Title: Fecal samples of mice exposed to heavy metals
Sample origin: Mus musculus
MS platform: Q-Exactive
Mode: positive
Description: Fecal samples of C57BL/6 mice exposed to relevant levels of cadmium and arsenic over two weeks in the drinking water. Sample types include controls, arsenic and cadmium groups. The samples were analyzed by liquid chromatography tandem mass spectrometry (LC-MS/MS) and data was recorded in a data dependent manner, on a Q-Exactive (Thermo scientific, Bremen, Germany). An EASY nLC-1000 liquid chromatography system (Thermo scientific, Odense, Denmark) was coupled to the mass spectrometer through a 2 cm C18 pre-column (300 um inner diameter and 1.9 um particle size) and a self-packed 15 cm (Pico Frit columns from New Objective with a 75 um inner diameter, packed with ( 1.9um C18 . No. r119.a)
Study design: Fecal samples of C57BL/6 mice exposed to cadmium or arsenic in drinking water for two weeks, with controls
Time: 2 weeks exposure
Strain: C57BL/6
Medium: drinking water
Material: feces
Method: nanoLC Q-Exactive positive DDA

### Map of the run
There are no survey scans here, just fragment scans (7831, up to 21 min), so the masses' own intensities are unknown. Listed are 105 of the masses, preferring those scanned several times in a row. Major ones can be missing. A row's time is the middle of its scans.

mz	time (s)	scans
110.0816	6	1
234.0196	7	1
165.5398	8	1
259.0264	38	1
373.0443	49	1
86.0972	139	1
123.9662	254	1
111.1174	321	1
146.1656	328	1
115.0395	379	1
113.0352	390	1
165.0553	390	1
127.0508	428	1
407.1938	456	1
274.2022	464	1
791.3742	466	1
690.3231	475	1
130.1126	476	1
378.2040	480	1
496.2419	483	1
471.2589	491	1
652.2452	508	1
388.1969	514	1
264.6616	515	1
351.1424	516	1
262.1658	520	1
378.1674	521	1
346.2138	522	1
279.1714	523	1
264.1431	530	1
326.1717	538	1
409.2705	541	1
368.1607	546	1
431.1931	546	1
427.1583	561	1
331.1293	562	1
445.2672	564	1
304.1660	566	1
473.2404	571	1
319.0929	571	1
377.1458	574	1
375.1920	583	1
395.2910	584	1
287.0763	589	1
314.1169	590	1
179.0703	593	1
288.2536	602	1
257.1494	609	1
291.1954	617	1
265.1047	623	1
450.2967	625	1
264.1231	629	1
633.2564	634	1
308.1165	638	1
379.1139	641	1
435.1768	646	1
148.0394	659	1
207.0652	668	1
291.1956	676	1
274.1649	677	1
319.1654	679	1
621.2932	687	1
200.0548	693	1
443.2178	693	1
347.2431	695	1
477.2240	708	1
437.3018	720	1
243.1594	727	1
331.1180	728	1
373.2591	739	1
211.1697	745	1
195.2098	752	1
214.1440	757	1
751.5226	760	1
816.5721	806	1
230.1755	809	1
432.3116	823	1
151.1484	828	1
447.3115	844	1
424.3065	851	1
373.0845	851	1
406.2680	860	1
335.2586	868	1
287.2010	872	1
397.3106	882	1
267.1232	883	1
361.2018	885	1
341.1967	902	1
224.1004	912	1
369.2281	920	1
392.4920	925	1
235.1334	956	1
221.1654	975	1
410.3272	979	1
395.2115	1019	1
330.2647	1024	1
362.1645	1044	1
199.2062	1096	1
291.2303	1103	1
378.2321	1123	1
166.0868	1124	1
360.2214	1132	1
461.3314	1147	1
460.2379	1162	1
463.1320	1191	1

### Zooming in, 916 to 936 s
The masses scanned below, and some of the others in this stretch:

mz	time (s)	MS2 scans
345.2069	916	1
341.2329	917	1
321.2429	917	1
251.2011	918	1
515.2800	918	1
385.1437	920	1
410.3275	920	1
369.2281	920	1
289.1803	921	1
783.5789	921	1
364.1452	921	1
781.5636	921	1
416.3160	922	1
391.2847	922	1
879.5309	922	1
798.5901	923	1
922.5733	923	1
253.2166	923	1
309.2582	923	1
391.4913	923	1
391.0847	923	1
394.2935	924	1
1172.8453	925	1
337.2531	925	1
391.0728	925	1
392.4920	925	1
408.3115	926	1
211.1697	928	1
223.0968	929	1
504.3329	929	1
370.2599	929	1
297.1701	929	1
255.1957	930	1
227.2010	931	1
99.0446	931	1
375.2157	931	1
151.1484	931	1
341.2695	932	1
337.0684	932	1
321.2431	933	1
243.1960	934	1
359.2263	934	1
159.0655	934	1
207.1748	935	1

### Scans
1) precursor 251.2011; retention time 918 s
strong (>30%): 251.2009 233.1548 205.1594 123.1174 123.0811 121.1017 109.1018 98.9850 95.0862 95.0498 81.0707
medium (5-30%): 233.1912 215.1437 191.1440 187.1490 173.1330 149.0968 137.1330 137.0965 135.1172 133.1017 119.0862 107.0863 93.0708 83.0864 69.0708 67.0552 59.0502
Ion formula C16H27O2+; adduct and structure open. (p = 1.00).
Peak formulas, by exact mass:
251.2009 = precursor
233.1912 = C16H25O+ (loss of H2O)
205.1594 = C14H21O+ (loss of C2H6O)
191.1440 = C13H19O+ (loss of C3H8O)
187.1490 = C14H19+
173.1330 = C13H17+
149.0968 = C10H13O+
137.1330 = C10H17+
137.0965 = C9H13O+
135.1172 = C10H15+
133.1017 = C10H13+
123.1174 = C9H15+
123.0811 = C8H11O+
121.1017 = C9H13+
119.0862 = C9H11+
109.1018 = C8H13+
107.0863 = C8H11+
95.0862 = C7H11+
95.0498 = C6H7O+
93.0708 = C7H9+
83.0864 = C6H11+
81.0707 = C6H9+
69.0708 = C5H9+
67.0552 = C5H7+
59.0502 = C3H7O+

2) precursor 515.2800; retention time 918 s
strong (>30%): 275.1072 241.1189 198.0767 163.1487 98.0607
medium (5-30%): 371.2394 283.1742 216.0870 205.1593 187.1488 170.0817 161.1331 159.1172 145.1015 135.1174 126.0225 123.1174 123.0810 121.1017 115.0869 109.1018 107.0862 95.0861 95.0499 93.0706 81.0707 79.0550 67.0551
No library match. Ranked ion formulas (unconfirmed): C25H43N2O7S+, score 0.12. Small ions: 163.1487 C12H19+, 161.1331 C12H17+, 159.1172 C12H15+, 145.1015 C11H13+, 135.1174 C10H15+, 123.1174 C9H15+, 121.1017 C9H13+, 115.0869 C5H11N2O+, 109.1018 C8H13+, 107.0862 C8H11+, 98.0607 C5H8NO+, 95.0861 C7H11+, 95.0499 C6H7O+, 93.0706 C7H9+, 81.0707 C6H9+, 79.0550 C6H7+, 67.0551 C5H7+.

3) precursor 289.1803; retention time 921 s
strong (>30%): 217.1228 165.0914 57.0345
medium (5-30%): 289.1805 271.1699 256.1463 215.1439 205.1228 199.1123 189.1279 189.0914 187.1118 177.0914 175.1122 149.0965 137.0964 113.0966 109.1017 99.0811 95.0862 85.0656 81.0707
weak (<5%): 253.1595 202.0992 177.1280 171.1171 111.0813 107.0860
Ion formula C18H25O3+; adduct and structure open. (p = 0.99).
Peak formulas, by exact mass:
289.1805 = precursor
271.1699 = C18H23O2+ (loss of H2O)
256.1463 = C17H20O2+•
253.1595 = C18H21O+ (loss of 2 H2O)
217.1228 = C14H17O2+ (loss of C4H8O)
215.1439 = C15H19O+ (loss of C3H6O2)
205.1228 = C13H17O2+ (loss of C5H8O)
199.1123 = C14H15O+ (loss of C4H10O2)
189.1279 = C13H17O+
189.0914 = C12H13O2+
187.1118 = C13H15O+
177.0914 = C11H13O2+
175.1122 = C12H15O+
165.0914 = C10H13O2+
149.0965 = C10H13O+
137.0964 = C9H13O+
113.0966 = C7H13O+
109.1017 = C8H13+
107.0860 = C8H11+
99.0811 = C6H11O+
95.0862 = C7H11+
85.0656 = C5H9O+
81.0707 = C6H9+
57.0345 = C3H5O+

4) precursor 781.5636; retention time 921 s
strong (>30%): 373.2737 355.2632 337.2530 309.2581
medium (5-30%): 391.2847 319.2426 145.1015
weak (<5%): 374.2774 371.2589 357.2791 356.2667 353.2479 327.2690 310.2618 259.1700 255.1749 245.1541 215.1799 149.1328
Ion formula C48H77O8+; adduct and structure open. (p = 0.99). Likely class: Steroids and steroid derivatives.
Peak formulas, by exact mass:
391.2847 = C24H39O4+
373.2737 = C24H37O3+
355.2632 = C24H35O2+
337.2530 = C24H33O+
327.2690 = C23H35O+
319.2426 = C24H31+
309.2581 = C23H33+
215.1799 = C16H23+
145.1015 = C11H13+

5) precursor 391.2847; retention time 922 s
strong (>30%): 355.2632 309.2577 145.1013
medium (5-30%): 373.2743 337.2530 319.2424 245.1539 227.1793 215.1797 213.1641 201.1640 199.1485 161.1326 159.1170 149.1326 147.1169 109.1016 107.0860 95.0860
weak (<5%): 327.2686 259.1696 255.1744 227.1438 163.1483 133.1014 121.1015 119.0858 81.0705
Putatively 12-Ketolithocholic acid (C24H38O4, [M+H]+): CC(CCC(=O)O)C1CCC2C3CCC4CC(O)CCC4(C)C3CC(=O)C12C.
Peak formulas, by exact mass:
373.2743 = C24H37O3+ (loss of H2O)
355.2632 = C24H35O2+ (loss of 2 H2O)
337.2530 = C24H33O+ (loss of 3 H2O)
327.2686 = C23H35O+ (loss of CH2O2 + H2O)
319.2424 = C24H31+
309.2577 = C23H33+
259.1696 = C17H23O2+
245.1539 = C16H21O2+
215.1797 = C16H23+
213.1641 = C16H21+
201.1640 = C15H21+
199.1485 = C15H19+
163.1483 = C12H19+
161.1326 = C12H17+
159.1170 = C12H15+
149.1326 = C11H17+
147.1169 = C11H15+
145.1013 = C11H13+
133.1014 = C10H13+
121.1015 = C9H13+
119.0858 = C9H11+
109.1016 = C8H13+
107.0860 = C8H11+
95.0860 = C7H11+
81.0705 = C6H9+

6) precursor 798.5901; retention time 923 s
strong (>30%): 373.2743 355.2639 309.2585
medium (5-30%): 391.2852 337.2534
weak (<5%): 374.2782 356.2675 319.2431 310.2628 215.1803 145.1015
Likely 12-Ketolithocholic acid, CC(CCC(=O)O)C1CCC2C3CCC4CC(O)CCC4(C)C3CC(=O)C12C or a close isomer (C24H38O4, [2M+NH4]+). Another ion of the same compound would help confirm this. (p = 0.78).
Peak formulas, by exact mass:
391.2852 = C24H39O4+
373.2743 = C24H37O3+
355.2639 = C24H35O2+
337.2534 = C24H33O+
309.2585 = C23H33+

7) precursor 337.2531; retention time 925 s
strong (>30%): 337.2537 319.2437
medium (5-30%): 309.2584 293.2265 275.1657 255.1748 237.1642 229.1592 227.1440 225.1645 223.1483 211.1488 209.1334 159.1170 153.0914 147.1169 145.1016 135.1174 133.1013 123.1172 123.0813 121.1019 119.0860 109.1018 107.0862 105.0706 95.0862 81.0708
Ion formula C24H33O+; adduct and structure open. May be an in-source fragment. (p = 0.90).
Peak formulas, by exact mass:
337.2537 = precursor
319.2437 = C24H31+ (loss of H2O)
309.2584 = C23H33+ (loss of CO)
293.2265 = C22H29+ (loss of C2H4O)
255.1748 = C18H23O+ (loss of C6H10)
237.1642 = C18H21+
229.1592 = C16H21O+
227.1440 = C16H19O+
225.1645 = C17H21+
223.1483 = C17H19+
211.1488 = C16H19+
209.1334 = C16H17+
159.1170 = C12H15+
147.1169 = C11H15+
145.1016 = C11H13+
135.1174 = C10H15+
133.1013 = C10H13+
123.1172 = C9H15+
123.0813 = C8H11O+
121.1019 = C9H13+
119.0860 = C9H11+
109.1018 = C8H13+
107.0862 = C8H11+
105.0706 = C8H9+
95.0862 = C7H11+
81.0708 = C6H9+

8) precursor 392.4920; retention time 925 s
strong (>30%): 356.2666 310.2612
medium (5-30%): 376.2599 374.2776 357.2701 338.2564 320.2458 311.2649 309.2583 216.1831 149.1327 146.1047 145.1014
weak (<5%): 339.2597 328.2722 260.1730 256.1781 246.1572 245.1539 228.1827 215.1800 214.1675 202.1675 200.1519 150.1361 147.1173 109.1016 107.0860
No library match. Formula: undetermined. Small ions: 149.1327 C11H17+, 145.1014 C11H13+.

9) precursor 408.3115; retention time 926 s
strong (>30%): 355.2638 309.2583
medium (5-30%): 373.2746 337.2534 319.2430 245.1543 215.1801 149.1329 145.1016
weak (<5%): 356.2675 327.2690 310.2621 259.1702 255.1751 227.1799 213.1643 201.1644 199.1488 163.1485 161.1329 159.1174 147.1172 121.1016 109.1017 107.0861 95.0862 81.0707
Level 3: C24H38O4 | [M+NH4]+ | 12-Ketolithocholic acid or isomer | CC(CCC(=O)O)C1CCC2C3CCC4CC(O)CCC4(C)C3CC(=O)C12C.
Peak formulas, by exact mass:
373.2746 = C24H37O3+ (loss of H2O + NH3)
355.2638 = C24H35O2+ (loss of 2 H2O + NH3)
337.2534 = C24H33O+
309.2583 = C23H33+
109.1017 = C8H13+
107.0861 = C8H11+

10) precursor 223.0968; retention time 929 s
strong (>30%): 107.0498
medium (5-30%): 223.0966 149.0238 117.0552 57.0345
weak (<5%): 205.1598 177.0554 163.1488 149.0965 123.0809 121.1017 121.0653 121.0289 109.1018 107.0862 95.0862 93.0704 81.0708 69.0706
Likely formula C12H14O4 ([M+H]+, ion C12H15O4+). (p = 0.89).
Peak formulas, by exact mass:
223.0966 = precursor
177.0554 = C10H9O3+ (loss of C2H6O)
149.0238 = C8H5O3+ (loss of C4H10O)
117.0552 = C5H9O3+
107.0498 = C7H7O+
57.0345 = C3H5O+

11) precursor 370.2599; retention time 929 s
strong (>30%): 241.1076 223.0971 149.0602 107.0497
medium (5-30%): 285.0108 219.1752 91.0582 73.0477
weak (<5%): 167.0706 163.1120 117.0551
Ion formula C20H36NO5+; adduct and structure open. (p = 0.98).
Peak formulas, by exact mass:
241.1076 = C12H17O5+
219.1752 = C15H23O+
149.0602 = C9H9O2+
107.0497 = C7H7O+

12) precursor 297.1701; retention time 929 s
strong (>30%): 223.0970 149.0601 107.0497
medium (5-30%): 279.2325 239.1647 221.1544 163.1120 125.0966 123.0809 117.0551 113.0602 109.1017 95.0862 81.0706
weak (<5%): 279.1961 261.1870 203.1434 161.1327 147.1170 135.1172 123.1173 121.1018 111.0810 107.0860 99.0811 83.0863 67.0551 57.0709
Likely formula C16H24O5 ([M+H]+, ion C16H25O5+). (p = 0.98).
Peak formulas, by exact mass:
239.1647 = C14H23O3+ (loss of C2H2O2)
223.0970 = C12H15O4+ (loss of C4H10O)
221.1544 = C14H21O2+ (loss of C2H4O3)
163.1120 = C11H15O+
149.0601 = C9H9O2+
125.0966 = C8H13O+
123.0809 = C8H11O+
121.1018 = C9H13+
117.0551 = C5H9O3+
113.0602 = C6H9O2+
109.1017 = C8H13+
107.0497 = C7H7O+
95.0862 = C7H11+
83.0863 = C6H11+
81.0706 = C6H9+

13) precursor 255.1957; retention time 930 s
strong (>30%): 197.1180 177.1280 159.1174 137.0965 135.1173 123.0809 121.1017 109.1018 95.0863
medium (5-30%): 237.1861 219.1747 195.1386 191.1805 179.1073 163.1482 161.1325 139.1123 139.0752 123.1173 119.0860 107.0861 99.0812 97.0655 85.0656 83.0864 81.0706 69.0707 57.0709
Likely formula C15H26O3 ([M+H]+, ion C15H27O3+). (p = 0.92).
Peak formulas, by exact mass:
237.1861 = C15H25O2+ (loss of H2O)
219.1747 = C15H23O+ (loss of 2 H2O)
197.1180 = C11H17O3+ (loss of C4H10)
195.1386 = C12H19O2+ (loss of C3H8O)
191.1805 = C14H23+ (loss of CH2O2 + H2O)
177.1280 = C12H17O+
163.1482 = C12H19+ (loss of C3H8O3)
161.1325 = C12H17+
159.1174 = C12H15+
139.1123 = C9H15O+
139.0752 = C8H11O2+
137.0965 = C9H13O+
135.1173 = C10H15+
123.1173 = C9H15+
123.0809 = C8H11O+
121.1017 = C9H13+
119.0860 = C9H11+
109.1018 = C8H13+
107.0861 = C8H11+
99.0812 = C6H11O+
97.0655 = C6H9O+
95.0863 = C7H11+
85.0656 = C5H9O+
83.0864 = C6H11+
81.0706 = C6H9+
69.0707 = C5H9+
57.0709 = C4H9+

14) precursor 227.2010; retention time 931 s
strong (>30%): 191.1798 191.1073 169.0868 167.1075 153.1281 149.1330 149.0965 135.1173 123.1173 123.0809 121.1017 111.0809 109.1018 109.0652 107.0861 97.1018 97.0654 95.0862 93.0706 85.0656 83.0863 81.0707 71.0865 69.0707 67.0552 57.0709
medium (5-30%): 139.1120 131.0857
Likely formula C14H26O2 ([M+H]+, ion C14H27O2+). (p = 0.96).
Peak formulas, by exact mass:
191.1798 = C14H23+ (loss of 2 H2O)
153.1281 = C10H17O+ (loss of C4H10O)
149.1330 = C11H17+
139.1120 = C9H15O+ (loss of C5H12O)
123.1173 = C9H15+
123.0809 = C8H11O+
121.1017 = C9H13+
111.0809 = C7H11O+
109.1018 = C8H13+
109.0652 = C7H9O+
107.0861 = C8H11+
97.1018 = C7H13+
97.0654 = C6H9O+
95.0862 = C7H11+
93.0706 = C7H9+
85.0656 = C5H9O+
83.0863 = C6H11+
81.0707 = C6H9+
71.0865 = C5H11+
69.0707 = C5H9+
67.0552 = C5H7+
57.0709 = C4H9+

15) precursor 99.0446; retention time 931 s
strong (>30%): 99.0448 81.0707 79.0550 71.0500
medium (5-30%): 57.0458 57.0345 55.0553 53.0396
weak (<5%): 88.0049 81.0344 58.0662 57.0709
Ion formula C5H7O2+; adduct and structure open.

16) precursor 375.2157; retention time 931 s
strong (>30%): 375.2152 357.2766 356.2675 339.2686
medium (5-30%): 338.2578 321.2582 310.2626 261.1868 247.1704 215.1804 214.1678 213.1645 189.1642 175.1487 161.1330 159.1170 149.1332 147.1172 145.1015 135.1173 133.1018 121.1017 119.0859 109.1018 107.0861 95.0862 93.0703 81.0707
Ion formula C20H32NaO5+; adduct and structure open. Another ion of the same compound would help confirm this.

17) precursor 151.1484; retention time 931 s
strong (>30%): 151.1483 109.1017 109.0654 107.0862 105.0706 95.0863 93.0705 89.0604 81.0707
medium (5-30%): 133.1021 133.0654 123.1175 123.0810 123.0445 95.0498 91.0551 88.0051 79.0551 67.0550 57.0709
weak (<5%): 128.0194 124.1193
Ion formula C11H19+; adduct and structure open. (p = 1.00).
Peak formulas, by exact mass:
151.1483 = precursor
123.1175 = C9H15+ (loss of C2H4)
109.1017 = C8H13+ (loss of C3H6)
107.0862 = C8H11+ (loss of C3H8)
95.0863 = C7H11+ (loss of C4H8)
93.0705 = C7H9+ (loss of C4H10)
81.0707 = C6H9+ (loss of C5H10)
79.0551 = C6H7+ (loss of C5H12)
67.0550 = C5H7+ (loss of C6H12)
57.0709 = C4H9+ (loss of C7H10)

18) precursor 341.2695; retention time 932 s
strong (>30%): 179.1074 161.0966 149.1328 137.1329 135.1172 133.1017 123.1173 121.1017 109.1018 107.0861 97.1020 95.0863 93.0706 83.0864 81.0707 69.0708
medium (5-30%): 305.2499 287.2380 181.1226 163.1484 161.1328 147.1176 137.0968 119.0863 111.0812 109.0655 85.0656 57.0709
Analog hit: FA 20:3 | [M+H]+ | delta +34.0055 | +H2O2. Formula C20H36O4, [M+H]+. Most simply two hydroxyls across a double bond, position undetermined. The scaffold is a hypothesis.
Peak formulas, by exact mass:
305.2499 = C20H33O2+ (loss of 2 H2O)
181.1226 = C11H17O2+
179.1074 = C11H15O2+
149.1328 = C11H17+
147.1176 = C11H15+
137.1329 = C10H17+
135.1172 = C10H15+
133.1017 = C10H13+
123.1173 = C9H15+
121.1017 = C9H13+
119.0863 = C9H11+
109.1018 = C8H13+
107.0861 = C8H11+
97.1020 = C7H13+
95.0863 = C7H11+
93.0706 = C7H9+
85.0656 = C5H9O+
83.0864 = C6H11+
81.0707 = C6H9+
69.0708 = C5H9+
57.0709 = C4H9+

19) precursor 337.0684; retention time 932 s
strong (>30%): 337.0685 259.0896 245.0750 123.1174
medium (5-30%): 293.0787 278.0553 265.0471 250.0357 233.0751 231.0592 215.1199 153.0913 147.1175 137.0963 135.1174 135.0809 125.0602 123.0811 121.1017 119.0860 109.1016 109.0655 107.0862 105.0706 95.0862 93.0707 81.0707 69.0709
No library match. Formula: undetermined. Mass differences fit CO2 to 293.0787. Small ions: 135.1174 C10H15+, 123.1174 C9H15+, 123.0811 C8H11O+, 121.1017 C9H13+, 119.0860 C9H11+, 109.1016 C8H13+, 109.0655 C7H9O+, 107.0862 C8H11+, 105.0706 C8H9+, 95.0862 C7H11+, 93.0707 C7H9+, 81.0707 C6H9+, 69.0709 C5H9+.

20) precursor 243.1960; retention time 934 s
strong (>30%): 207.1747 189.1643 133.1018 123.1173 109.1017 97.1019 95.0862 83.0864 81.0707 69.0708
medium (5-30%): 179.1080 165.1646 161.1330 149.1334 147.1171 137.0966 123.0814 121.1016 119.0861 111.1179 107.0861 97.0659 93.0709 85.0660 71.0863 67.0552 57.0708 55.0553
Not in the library, but it fragments like 16-hydroxypalmitic acid (O=C(O)CCCCCCCCCCCCCCCO) offset by -30.0470 = -C2H6. Ion C14H27O3+, neutral C14H26O3. The link is tentative.
Peak formulas, by exact mass:
207.1747 = C14H23O+ (loss of 2 H2O)
189.1643 = C14H21+ (loss of 3 H2O)
165.1646 = C12H21+ (loss of C2H6O3)
149.1334 = C11H17+
147.1171 = C11H15+
133.1018 = C10H13+
123.1173 = C9H15+
123.0814 = C8H11O+
121.1016 = C9H13+
119.0861 = C9H11+
111.1179 = C8H15+
109.1017 = C8H13+
107.0861 = C8H11+
97.1019 = C7H13+
97.0659 = C6H9O+
95.0862 = C7H11+
93.0709 = C7H9+
85.0660 = C5H9O+
83.0864 = C6H11+
81.0707 = C6H9+
71.0863 = C5H11+
69.0708 = C5H9+
67.0552 = C5H7+
57.0708 = C4H9+
55.0553 = C4H7+

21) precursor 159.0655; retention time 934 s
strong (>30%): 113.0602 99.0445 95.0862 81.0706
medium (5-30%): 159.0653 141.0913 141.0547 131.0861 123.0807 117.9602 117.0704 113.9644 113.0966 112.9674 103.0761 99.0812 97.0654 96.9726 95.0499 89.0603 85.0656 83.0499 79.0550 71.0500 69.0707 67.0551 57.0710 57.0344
Ion formula C7H11O4+; adduct and structure open. (p = 0.99).
Peak formulas, by exact mass:
159.0653 = precursor
141.0547 = C7H9O3+ (loss of H2O)
113.0602 = C6H9O2+ (loss of CH2O2)
103.0761 = C5H11O2+ (loss of C2O2)
99.0445 = C5H7O2+ (loss of C2H4O2)
97.0654 = C6H9O+ (loss of CH2O3)
95.0499 = C6H7O+ (loss of CH2O2 + H2O)
89.0603 = C4H9O2+ (loss of C3H2O2)
85.0656 = C5H9O+ (loss of C2H2O3)
83.0499 = C5H7O+ (loss of C2H4O3)
81.0706 = C6H9+ (loss of CH2O4)
79.0550 = C6H7+ (loss of CH4O4)
71.0500 = C4H7O+ (loss of C3H4O3)
69.0707 = C5H9+ (loss of C2H2O4)
67.0551 = C5H7+ (loss of C2H4O4)
57.0710 = C4H9+
57.0344 = C3H5O+

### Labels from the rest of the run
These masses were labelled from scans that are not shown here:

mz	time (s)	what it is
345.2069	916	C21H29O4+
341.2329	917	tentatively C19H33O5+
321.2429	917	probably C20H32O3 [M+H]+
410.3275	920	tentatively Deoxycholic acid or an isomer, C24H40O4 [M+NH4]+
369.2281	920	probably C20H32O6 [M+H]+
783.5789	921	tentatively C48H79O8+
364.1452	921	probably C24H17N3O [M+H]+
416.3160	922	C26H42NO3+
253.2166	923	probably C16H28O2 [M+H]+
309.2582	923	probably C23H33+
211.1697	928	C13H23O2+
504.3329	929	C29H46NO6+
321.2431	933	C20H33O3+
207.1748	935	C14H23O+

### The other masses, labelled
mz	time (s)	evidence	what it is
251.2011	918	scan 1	C16H27O2+
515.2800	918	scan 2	unassigned
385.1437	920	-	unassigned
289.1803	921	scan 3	C18H25O3+
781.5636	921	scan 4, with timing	probably [2M+H]+ of the molecule that gives 798.5901 (likely 12-Ketolithocholic acid or an isomer)
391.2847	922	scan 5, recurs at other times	putatively 12-Ketolithocholic acid, C24H38O4 [M+H]+ (perhaps background, or a peak's tail)
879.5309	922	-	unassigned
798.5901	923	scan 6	likely 12-Ketolithocholic acid or an isomer, C24H38O4 [2M+NH4]+
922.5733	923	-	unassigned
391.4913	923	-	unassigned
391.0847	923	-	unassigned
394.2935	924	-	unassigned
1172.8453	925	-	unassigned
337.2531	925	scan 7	C24H33O+
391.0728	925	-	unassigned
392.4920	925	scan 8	unassigned
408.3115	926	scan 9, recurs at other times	tentatively 12-Ketolithocholic acid or an isomer, C24H38O4 [M+NH4]+ (perhaps background, or a peak's tail)
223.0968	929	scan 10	probably C12H14O4 [M+H]+
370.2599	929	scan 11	C20H36NO5+
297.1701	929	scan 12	probably C16H24O5 [M+H]+
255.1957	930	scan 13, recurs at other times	probably C15H26O3 [M+H]+ (perhaps background, or a peak's tail)
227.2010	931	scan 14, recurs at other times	probably C14H26O2 [M+H]+ (perhaps background, or a peak's tail)
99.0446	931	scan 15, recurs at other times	probably C5H7O2+ (perhaps background, or a peak's tail)
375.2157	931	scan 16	probably C20H32NaO5+
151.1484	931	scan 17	C11H19+
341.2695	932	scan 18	probably C20H36O4 [M+H]+
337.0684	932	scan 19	unassigned
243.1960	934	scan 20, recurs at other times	C14H27O3+ (perhaps background, or a peak's tail)
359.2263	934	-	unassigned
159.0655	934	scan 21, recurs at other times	C7H11O4+ (perhaps background, or a peak's tail)

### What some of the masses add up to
- At 923 s, 2 masses probably come from one molecule, likely 12-Ketolithocholic acid or an isomer (C24H38O4): 798.5901 [2M+NH4]+ and 781.5636 [2M+H]+.